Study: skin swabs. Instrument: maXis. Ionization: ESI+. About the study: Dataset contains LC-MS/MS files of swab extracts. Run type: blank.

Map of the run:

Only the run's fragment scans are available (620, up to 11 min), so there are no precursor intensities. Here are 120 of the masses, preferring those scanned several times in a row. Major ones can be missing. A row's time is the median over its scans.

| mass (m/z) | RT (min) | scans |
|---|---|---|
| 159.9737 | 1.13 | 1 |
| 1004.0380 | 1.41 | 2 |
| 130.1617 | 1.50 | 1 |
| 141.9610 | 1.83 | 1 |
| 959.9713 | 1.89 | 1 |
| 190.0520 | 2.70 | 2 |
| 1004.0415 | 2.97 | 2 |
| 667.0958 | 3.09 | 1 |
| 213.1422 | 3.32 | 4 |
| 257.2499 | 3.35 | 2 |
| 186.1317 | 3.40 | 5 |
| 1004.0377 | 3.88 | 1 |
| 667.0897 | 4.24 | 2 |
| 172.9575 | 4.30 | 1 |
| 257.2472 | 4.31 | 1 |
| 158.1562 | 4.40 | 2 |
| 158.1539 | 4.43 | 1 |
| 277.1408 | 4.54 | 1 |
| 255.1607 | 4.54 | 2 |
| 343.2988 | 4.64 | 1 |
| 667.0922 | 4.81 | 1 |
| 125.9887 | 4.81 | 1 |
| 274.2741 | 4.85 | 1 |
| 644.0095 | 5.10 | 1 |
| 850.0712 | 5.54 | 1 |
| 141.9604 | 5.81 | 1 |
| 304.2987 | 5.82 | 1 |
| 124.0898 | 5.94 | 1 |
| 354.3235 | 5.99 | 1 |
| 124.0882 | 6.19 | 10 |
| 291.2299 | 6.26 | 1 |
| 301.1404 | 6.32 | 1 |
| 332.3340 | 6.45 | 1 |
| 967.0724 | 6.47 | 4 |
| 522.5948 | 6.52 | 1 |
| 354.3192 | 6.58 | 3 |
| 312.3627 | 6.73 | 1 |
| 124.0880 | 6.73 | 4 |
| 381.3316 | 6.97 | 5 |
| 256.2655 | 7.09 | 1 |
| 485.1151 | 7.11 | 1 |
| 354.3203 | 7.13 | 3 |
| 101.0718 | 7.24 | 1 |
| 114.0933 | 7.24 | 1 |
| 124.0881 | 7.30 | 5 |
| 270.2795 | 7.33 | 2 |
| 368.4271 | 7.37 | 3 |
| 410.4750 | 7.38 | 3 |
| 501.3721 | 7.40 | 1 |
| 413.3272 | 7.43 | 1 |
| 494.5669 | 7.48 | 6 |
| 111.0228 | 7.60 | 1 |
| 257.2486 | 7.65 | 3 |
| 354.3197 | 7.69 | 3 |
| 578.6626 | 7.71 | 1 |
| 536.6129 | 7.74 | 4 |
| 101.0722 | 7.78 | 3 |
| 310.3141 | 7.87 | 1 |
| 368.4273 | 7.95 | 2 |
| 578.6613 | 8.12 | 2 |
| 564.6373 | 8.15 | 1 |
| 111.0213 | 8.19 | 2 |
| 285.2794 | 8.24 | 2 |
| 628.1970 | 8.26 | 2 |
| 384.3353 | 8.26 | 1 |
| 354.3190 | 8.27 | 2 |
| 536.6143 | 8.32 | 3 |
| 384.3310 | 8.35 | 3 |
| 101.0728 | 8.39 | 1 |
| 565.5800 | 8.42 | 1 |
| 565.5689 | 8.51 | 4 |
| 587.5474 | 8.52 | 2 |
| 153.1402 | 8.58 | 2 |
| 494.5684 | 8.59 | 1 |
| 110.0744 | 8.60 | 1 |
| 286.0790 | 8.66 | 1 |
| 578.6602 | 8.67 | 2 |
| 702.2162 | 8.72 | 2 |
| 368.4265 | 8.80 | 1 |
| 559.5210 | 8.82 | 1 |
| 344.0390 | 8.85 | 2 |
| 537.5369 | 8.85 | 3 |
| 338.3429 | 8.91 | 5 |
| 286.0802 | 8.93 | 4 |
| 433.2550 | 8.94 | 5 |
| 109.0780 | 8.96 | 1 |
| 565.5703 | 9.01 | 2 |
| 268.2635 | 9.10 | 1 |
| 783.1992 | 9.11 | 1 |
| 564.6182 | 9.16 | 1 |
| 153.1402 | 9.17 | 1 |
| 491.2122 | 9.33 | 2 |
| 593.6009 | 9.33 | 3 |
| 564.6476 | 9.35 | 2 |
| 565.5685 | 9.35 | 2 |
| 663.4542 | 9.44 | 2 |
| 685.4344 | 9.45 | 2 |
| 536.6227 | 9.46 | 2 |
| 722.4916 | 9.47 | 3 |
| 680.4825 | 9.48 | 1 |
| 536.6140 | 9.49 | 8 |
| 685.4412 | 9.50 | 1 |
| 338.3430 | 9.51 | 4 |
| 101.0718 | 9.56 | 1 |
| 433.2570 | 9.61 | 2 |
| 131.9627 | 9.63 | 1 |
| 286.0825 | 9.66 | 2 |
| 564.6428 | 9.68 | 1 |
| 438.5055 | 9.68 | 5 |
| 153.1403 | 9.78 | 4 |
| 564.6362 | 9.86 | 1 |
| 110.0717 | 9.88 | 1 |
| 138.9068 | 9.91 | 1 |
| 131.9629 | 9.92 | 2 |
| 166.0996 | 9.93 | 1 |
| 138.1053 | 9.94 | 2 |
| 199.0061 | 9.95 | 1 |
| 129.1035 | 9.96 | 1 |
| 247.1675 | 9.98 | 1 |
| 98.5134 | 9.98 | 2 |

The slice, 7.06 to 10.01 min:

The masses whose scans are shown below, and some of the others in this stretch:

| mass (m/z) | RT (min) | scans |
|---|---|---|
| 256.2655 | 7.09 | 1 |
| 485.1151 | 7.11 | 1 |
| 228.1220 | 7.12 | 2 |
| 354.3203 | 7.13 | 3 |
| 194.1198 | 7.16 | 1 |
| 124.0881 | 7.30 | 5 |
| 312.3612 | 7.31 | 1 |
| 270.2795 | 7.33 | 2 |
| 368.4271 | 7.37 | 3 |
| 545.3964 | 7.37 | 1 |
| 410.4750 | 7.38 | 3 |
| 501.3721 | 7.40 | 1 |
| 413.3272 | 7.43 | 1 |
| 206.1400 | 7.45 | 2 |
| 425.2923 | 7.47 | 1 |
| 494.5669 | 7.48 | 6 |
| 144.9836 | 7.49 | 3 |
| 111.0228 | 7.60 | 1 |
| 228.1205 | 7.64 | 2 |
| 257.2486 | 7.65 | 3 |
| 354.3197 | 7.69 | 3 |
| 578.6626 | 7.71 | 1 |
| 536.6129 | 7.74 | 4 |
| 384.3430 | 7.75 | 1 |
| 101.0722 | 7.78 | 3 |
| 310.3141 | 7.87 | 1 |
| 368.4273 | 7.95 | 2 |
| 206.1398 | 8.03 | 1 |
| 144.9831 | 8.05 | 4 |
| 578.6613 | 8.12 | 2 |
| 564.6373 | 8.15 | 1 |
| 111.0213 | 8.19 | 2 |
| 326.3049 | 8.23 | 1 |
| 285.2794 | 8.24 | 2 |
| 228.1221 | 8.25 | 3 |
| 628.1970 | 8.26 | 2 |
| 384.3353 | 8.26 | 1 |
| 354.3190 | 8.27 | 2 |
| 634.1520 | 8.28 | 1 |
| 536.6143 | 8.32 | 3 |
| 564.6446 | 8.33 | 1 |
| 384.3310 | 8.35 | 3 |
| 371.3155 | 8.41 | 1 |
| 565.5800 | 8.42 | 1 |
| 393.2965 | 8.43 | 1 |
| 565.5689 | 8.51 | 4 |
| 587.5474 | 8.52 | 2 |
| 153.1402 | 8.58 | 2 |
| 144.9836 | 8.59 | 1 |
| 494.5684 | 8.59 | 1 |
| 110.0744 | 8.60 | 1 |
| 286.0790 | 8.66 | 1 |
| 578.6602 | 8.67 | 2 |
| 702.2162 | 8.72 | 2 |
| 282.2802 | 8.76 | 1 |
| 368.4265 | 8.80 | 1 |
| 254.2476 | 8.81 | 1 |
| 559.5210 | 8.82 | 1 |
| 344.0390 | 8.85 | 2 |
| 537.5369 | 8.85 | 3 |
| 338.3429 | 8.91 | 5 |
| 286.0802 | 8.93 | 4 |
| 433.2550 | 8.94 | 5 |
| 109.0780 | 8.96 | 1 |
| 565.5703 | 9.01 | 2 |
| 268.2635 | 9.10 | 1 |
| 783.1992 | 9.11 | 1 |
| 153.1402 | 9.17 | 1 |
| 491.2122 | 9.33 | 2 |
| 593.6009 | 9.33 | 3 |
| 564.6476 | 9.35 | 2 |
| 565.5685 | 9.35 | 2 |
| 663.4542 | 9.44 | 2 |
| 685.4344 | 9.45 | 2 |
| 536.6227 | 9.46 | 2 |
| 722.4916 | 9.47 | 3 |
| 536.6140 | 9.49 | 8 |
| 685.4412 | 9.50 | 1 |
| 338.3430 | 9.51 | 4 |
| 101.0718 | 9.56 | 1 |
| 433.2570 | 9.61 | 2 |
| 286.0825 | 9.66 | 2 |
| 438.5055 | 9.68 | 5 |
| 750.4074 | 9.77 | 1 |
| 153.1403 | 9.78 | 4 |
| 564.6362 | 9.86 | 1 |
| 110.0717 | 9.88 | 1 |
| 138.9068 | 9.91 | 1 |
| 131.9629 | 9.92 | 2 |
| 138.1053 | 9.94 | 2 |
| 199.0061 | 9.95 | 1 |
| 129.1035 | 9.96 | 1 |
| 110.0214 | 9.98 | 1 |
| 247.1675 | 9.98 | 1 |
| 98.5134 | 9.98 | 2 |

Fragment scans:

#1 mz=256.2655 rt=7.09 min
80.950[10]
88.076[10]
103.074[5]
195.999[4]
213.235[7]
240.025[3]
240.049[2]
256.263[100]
Tentative composition C16H34NO+. A better scan would help confirm this.

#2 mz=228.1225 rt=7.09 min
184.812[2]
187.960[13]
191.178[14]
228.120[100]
Tentative composition C9H19NNaO4+. This ion alone may not settle the call.

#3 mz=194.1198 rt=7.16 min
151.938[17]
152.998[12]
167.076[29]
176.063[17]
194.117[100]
Tentative composition C11H16NO2+. A better scan would help confirm this.

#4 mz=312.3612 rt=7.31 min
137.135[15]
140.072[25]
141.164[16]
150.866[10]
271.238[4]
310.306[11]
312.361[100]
No annotation.

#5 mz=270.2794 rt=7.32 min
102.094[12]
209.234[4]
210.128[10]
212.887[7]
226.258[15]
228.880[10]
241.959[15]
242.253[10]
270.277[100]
Tentative composition C17H36NO+. A better scan would help confirm this.

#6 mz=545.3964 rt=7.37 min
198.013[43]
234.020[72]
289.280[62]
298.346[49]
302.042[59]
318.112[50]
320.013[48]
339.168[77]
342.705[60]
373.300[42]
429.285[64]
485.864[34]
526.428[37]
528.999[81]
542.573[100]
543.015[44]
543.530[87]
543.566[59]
Tentative composition C28H58NaO8+. This ion alone may not settle the call.

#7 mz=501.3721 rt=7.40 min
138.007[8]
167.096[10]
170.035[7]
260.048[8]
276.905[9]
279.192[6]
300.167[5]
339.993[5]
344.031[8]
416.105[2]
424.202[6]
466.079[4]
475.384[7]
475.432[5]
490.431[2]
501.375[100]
Tentative composition C26H54NaO7+. This ion alone may not settle the call.

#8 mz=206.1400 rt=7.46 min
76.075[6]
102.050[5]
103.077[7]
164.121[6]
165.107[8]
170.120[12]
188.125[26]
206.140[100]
The ion is C9H20NO4+. A better scan would help confirm this.

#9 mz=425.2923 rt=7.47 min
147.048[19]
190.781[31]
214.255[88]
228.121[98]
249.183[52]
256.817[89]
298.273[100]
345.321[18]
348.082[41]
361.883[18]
Tentative composition C22H42NaO6+. This ion alone may not settle the call.

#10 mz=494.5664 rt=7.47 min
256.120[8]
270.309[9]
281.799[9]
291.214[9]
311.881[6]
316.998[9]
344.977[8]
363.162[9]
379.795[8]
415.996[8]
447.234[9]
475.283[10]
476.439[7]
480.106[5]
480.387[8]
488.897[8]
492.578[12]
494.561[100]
Tentative composition C34H72N+. A better scan would help confirm this.

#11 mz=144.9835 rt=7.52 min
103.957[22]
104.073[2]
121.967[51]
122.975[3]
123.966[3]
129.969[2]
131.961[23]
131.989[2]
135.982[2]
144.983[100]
Likely inorganic or metal-containing ion. Confidence 0.80.

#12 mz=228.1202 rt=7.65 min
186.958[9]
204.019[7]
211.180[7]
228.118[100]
Tentative composition C9H19NNaO4+. This ion alone may not settle the call.

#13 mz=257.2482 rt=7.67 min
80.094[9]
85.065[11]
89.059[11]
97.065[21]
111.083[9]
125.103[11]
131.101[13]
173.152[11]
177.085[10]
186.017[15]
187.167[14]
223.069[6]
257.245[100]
Tentative composition C16H33O2+.

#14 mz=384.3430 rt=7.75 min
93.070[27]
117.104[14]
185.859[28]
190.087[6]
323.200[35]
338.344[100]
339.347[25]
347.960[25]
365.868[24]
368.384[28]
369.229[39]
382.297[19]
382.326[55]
Tentative composition C23H46NO3+. A better scan would help confirm this.

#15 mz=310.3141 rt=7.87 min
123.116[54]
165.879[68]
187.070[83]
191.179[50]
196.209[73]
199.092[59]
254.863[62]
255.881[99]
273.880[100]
Tentative composition C20H40NO+. A better scan would help confirm this.

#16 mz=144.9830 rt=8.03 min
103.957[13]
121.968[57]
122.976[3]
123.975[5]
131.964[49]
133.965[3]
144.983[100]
Reads as chromium adduct ion (CrC2H7NO3+). Confidence 0.86.

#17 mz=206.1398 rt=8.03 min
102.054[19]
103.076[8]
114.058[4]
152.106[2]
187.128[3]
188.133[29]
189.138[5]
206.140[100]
The ion is C9H20NO4+.

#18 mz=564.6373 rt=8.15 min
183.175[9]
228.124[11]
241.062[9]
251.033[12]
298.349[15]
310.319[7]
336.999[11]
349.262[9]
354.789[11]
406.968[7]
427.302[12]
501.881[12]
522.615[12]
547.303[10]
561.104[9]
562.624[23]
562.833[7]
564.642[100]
Tentative composition C39H82N+. A better scan would help confirm this.

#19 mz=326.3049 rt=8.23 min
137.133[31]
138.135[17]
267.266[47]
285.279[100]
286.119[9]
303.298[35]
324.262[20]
Tentative composition C20H40NO2+. Confidence 0.87.
Structure candidates for C20H36O2 [M+NH4]+, most likely first: 3,7-Dimethyl-2,6-octadienyl decanoate, CCCCCCCCCC(=O)OCC=C(C)CCC=C(C)C, p=0.11; other, p=0.89
Peak formulas, by exact mass: 137.133: C10H17+; 267.266: C18H35O+ (C2H5NO lost); 285.279: C18H37O2+ (C2H3N lost)

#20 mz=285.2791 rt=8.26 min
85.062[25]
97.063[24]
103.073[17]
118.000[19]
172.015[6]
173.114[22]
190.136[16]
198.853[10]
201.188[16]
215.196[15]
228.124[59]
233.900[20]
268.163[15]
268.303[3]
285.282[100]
The ion is C18H37O2+. A better scan would help confirm this. Much of the strong signal is not assigned to this ion.

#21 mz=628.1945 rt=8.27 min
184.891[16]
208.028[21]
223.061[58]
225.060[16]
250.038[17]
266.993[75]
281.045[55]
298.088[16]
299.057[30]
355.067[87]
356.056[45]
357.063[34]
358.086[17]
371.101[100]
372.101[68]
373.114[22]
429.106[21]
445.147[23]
Tentative composition C27H34NO16+. A better scan would help confirm this. Confidence 0.86.
Peak formulas, by exact mass: 223.061: C11H11O5+; 225.060: C7H13O8+; 250.038: C4H12NO11+; 281.045: C16H9O5+; 298.088: C20H12NO2+; 299.057: C16H11O6+; 373.114: C16H21O10+; 445.147: C23H25O9+

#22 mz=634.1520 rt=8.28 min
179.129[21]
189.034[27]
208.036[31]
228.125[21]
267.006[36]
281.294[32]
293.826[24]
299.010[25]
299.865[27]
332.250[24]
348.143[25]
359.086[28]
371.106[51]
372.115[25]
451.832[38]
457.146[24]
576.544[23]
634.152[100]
Tentative composition C27H30NaO16+. What was isolated is the M+1 isotope of that ion. Confidence 0.58.

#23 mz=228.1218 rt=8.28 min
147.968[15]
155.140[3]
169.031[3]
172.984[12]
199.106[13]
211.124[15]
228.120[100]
The ion is C9H19NNaO4+. This ion alone may not settle the call.

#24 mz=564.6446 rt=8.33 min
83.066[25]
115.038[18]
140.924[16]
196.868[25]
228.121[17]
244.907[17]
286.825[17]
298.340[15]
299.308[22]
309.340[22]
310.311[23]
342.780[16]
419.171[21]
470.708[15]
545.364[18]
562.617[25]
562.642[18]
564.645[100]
Tentative composition C39H82N+. A better scan would help confirm this. Much of the strong signal is not assigned to this ion.

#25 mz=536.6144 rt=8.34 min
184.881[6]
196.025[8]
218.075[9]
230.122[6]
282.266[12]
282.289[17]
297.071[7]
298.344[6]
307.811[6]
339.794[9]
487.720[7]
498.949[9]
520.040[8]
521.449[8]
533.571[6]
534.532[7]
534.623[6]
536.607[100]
Tentative composition C37H78N+. A better scan would help confirm this.

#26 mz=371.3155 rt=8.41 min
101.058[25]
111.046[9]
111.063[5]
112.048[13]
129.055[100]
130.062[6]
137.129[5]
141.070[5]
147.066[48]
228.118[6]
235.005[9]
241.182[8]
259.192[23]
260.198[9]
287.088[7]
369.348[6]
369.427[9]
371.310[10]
Formula C22H42O4, ion [M+H]+. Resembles Di(2-ethylhexyl) adipate (CCCCC(CC)COC(=O)CCCCC(=O)OCC(CC)CCCC) but not peak for peak; possibly an isomer. (Fatty Acyls).
Peak formulas, by exact mass: 101.058: C5H9O2+; 129.055: C6H9O3+; 147.066: C6H11O4+; 241.182: C14H25O3+; 259.192: C14H27O4+

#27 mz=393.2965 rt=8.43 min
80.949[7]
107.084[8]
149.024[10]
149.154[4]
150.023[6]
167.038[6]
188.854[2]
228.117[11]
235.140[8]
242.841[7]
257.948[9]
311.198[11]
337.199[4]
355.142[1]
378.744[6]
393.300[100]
Elutes with scan 26, and the two masses fit one molecule, C22H42O4, as [M+H]+ there and [M+Na]+ here. From this scan alone: Tentative composition C24H41O4+. A better scan would help confirm this.

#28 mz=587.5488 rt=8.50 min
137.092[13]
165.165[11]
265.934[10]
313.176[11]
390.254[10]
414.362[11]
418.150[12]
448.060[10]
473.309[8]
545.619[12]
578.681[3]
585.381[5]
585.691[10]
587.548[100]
The ion is C36H72N2NaO2+. This ion alone may not settle the call.

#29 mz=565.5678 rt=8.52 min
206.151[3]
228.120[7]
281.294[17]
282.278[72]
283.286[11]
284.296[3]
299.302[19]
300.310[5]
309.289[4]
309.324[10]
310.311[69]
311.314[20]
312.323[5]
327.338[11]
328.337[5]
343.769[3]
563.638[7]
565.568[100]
Likely N-[2-(hexadecanoylamino)ethyl]octadecanamide, CCCCCCCCCCCCCCCCCC(=O)NCCNC(=O)CCCCCCCCCCCCCCC or a close isomer (C36H72N2O2, [M+H]+). Confidence 0.72.
Peak formulas, by exact mass: 281.294: C18H37N2+; 282.278: C18H36NO+; 284.296: C18H38NO+; 299.302: C18H39N2O+; 309.289: C19H37N2O+; 309.324: C20H41N2+; 310.311: C20H40NO+; 312.323: C20H42NO+; 327.338: C20H43N2O+; 565.568: C36H73N2O2+ precursor

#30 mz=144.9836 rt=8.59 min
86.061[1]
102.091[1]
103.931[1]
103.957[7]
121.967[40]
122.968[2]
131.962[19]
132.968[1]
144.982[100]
Tentative composition C5H2N2NaS+. A better scan would help confirm this.

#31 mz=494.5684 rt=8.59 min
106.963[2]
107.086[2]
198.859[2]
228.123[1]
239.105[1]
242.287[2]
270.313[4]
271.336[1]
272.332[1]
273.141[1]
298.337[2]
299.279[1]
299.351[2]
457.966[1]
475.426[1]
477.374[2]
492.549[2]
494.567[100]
Tentative composition C34H72N+. A better scan would help confirm this.

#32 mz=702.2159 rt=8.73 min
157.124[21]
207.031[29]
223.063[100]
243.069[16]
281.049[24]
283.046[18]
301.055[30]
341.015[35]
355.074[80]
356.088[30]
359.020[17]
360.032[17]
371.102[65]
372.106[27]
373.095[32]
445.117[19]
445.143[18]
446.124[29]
Likely siloxane background ion. A better scan would help confirm this. Confidence 0.93.

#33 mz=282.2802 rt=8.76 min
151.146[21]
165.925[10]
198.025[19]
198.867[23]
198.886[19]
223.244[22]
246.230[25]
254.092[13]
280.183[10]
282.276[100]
Tentative composition C18H36NO+. A better scan would help confirm this.

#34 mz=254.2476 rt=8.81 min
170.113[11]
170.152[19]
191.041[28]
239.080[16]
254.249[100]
Tentative composition C16H32NO+. A better scan would help confirm this.

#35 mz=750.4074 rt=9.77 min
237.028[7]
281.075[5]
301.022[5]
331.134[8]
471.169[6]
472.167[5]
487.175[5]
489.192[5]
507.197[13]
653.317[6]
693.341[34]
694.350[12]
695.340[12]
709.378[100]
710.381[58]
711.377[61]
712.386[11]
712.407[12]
Tentative formulas, best first: C39H60NO13+, score 0.15. Mass differences fit C4H8 to 694.350.

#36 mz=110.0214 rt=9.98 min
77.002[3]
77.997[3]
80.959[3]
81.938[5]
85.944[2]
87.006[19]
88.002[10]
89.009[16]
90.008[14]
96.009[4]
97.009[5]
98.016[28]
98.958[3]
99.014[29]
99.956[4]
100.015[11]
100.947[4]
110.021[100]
No annotation.

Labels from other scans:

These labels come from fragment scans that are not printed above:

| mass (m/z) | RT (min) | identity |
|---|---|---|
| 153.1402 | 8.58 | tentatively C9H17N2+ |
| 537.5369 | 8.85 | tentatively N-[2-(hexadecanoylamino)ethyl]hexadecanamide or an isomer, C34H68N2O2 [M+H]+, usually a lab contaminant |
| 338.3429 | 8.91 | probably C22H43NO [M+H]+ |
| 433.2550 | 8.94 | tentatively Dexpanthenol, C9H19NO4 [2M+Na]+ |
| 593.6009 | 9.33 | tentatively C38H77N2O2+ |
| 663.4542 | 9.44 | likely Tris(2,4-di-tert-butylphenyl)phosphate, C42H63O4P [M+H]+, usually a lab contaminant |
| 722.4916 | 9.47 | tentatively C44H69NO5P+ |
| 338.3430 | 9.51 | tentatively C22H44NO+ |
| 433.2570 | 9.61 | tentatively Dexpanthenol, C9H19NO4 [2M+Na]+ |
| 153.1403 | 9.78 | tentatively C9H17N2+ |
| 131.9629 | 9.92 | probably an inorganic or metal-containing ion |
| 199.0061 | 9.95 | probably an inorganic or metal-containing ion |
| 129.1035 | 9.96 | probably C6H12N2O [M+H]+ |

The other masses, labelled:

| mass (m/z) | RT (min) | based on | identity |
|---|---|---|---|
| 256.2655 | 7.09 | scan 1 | tentatively C16H34NO+ |
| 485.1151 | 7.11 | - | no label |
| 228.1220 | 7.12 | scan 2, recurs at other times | tentatively C9H19NNaO4+ (perhaps background, or a peak's tail) |
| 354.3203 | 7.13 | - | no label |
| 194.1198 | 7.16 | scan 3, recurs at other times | tentatively C11H16NO2+ (perhaps background, or a peak's tail) |
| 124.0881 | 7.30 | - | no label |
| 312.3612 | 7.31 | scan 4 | no label |
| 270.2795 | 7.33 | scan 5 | tentatively C17H36NO+ |
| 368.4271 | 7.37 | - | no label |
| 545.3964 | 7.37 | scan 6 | tentatively C28H58NaO8+ |
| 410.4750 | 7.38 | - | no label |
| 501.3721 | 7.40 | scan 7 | tentatively C26H54NaO7+ |
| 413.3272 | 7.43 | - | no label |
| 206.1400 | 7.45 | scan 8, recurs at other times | probably C9H20NO4+ (perhaps background, or a peak's tail) |
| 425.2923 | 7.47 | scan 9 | tentatively C22H42NaO6+ |
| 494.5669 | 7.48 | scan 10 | tentatively C34H72N+ |
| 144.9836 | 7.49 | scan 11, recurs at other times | probably an inorganic or metal-containing ion (perhaps background, or a peak's tail) |
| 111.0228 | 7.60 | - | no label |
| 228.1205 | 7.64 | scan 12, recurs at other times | tentatively C9H19NNaO4+ (perhaps background, or a peak's tail) |
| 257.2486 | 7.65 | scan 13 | tentatively C16H33O2+ |
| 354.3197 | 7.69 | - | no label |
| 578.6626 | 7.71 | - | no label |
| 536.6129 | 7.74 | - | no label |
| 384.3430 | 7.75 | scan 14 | tentatively C23H46NO3+ |
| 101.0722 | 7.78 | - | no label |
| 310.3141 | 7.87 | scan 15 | tentatively C20H40NO+ |
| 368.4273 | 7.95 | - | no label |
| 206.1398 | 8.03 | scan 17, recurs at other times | probably C9H20NO4+ (perhaps background, or a peak's tail) |
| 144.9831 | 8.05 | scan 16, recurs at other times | probably a chromium adduct ion (perhaps background, or a peak's tail) |
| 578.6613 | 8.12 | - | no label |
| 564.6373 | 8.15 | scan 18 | tentatively C39H82N+ |
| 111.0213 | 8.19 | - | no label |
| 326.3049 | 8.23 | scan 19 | tentatively C20H40NO2+ |
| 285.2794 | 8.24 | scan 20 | probably C18H37O2+ (the spectrum may be mixed) |
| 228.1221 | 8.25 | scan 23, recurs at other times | probably C9H19NNaO4+ (perhaps background, or a peak's tail) |
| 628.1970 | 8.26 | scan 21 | tentatively C27H34NO16+ |
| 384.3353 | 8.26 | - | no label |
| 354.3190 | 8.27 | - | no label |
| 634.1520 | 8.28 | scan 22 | perhaps an isotope peak of C27H30NaO16+ |
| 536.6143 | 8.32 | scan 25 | tentatively C37H78N+ |
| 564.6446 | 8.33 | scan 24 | tentatively C39H82N+ (the spectrum may be mixed) |
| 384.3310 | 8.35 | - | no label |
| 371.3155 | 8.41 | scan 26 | tentatively Di(2-ethylhexyl) adipate or an isomer, C22H42O4 [M+H]+, usually a lab contaminant |
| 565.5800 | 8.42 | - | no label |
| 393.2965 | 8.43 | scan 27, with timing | tentatively C24H41O4+, though it may just be [M+Na]+ of the molecule that gives 371.3155 (tentatively Di(2-ethylhexyl) adipate or an isomer), usually a lab contaminant |
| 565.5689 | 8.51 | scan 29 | likely N-[2-(hexadecanoylamino)ethyl]octadecanamide or an isomer, C36H72N2O2 [M+H]+, usually a lab contaminant |
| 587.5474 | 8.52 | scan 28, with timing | probably [M+Na]+ of the molecule that gives 565.5689 (likely N-[2-(hexadecanoylamino)ethyl]octadecanamide or an isomer), usually a lab contaminant |
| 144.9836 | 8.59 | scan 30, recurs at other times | tentatively C5H2N2NaS+ (perhaps background, or a peak's tail) |
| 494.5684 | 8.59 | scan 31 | tentatively C34H72N+ |
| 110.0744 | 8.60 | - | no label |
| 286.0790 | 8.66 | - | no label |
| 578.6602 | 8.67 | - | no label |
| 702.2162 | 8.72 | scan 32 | probably a siloxane background ion |
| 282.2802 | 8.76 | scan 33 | tentatively C18H36NO+ |
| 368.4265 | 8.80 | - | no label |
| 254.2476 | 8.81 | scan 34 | tentatively C16H32NO+ |
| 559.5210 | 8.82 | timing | probably [M+Na]+ of the molecule that gives 537.5369 (tentatively N-[2-(hexadecanoylamino)ethyl]hexadecanamide or an isomer), usually a lab contaminant |
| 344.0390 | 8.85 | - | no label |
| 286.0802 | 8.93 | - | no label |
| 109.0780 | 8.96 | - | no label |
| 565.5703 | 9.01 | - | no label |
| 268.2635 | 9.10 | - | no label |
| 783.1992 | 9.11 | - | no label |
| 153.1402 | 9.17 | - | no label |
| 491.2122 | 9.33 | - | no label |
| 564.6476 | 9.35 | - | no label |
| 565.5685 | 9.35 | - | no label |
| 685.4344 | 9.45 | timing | probably [M+Na]+ of the molecule that gives 663.4542 (likely Tris(2,4-di-tert-butylphenyl)phosphate), usually a lab contaminant |
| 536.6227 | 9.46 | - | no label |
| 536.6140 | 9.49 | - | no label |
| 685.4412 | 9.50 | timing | probably [M+Na]+ of the molecule that gives 663.4542 (likely Tris(2,4-di-tert-butylphenyl)phosphate), usually a lab contaminant |
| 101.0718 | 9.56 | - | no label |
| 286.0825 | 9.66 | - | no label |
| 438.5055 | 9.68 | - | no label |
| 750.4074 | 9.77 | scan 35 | no label |
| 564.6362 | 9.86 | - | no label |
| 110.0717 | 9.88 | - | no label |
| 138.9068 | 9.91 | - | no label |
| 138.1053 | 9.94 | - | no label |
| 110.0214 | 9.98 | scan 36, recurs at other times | no label (perhaps background, or a peak's tail) |
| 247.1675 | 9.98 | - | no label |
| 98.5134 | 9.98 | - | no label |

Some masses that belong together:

- At 8.51 min, 2 masses probably come from one molecule, likely N-[2-(hexadecanoylamino)ethyl]octadecanamide or an isomer (C36H72N2O2), usually a lab contaminant: 565.5689 [M+H]+ and 587.5474 [M+Na]+.
- At 8.85 min, 2 masses probably come from one molecule, tentatively N-[2-(hexadecanoylamino)ethyl]hexadecanamide or an isomer (C34H68N2O2), usually a lab contaminant: 537.5369 [M+H]+ and 559.5210 [M+Na]+.
- At 9.44 min, 3 masses probably come from one molecule, likely Tris(2,4-di-tert-butylphenyl)phosphate (C42H63O4P), usually a lab contaminant: 663.4542 [M+H]+, 685.4344 [M+Na]+ and 685.4412 [M+Na]+.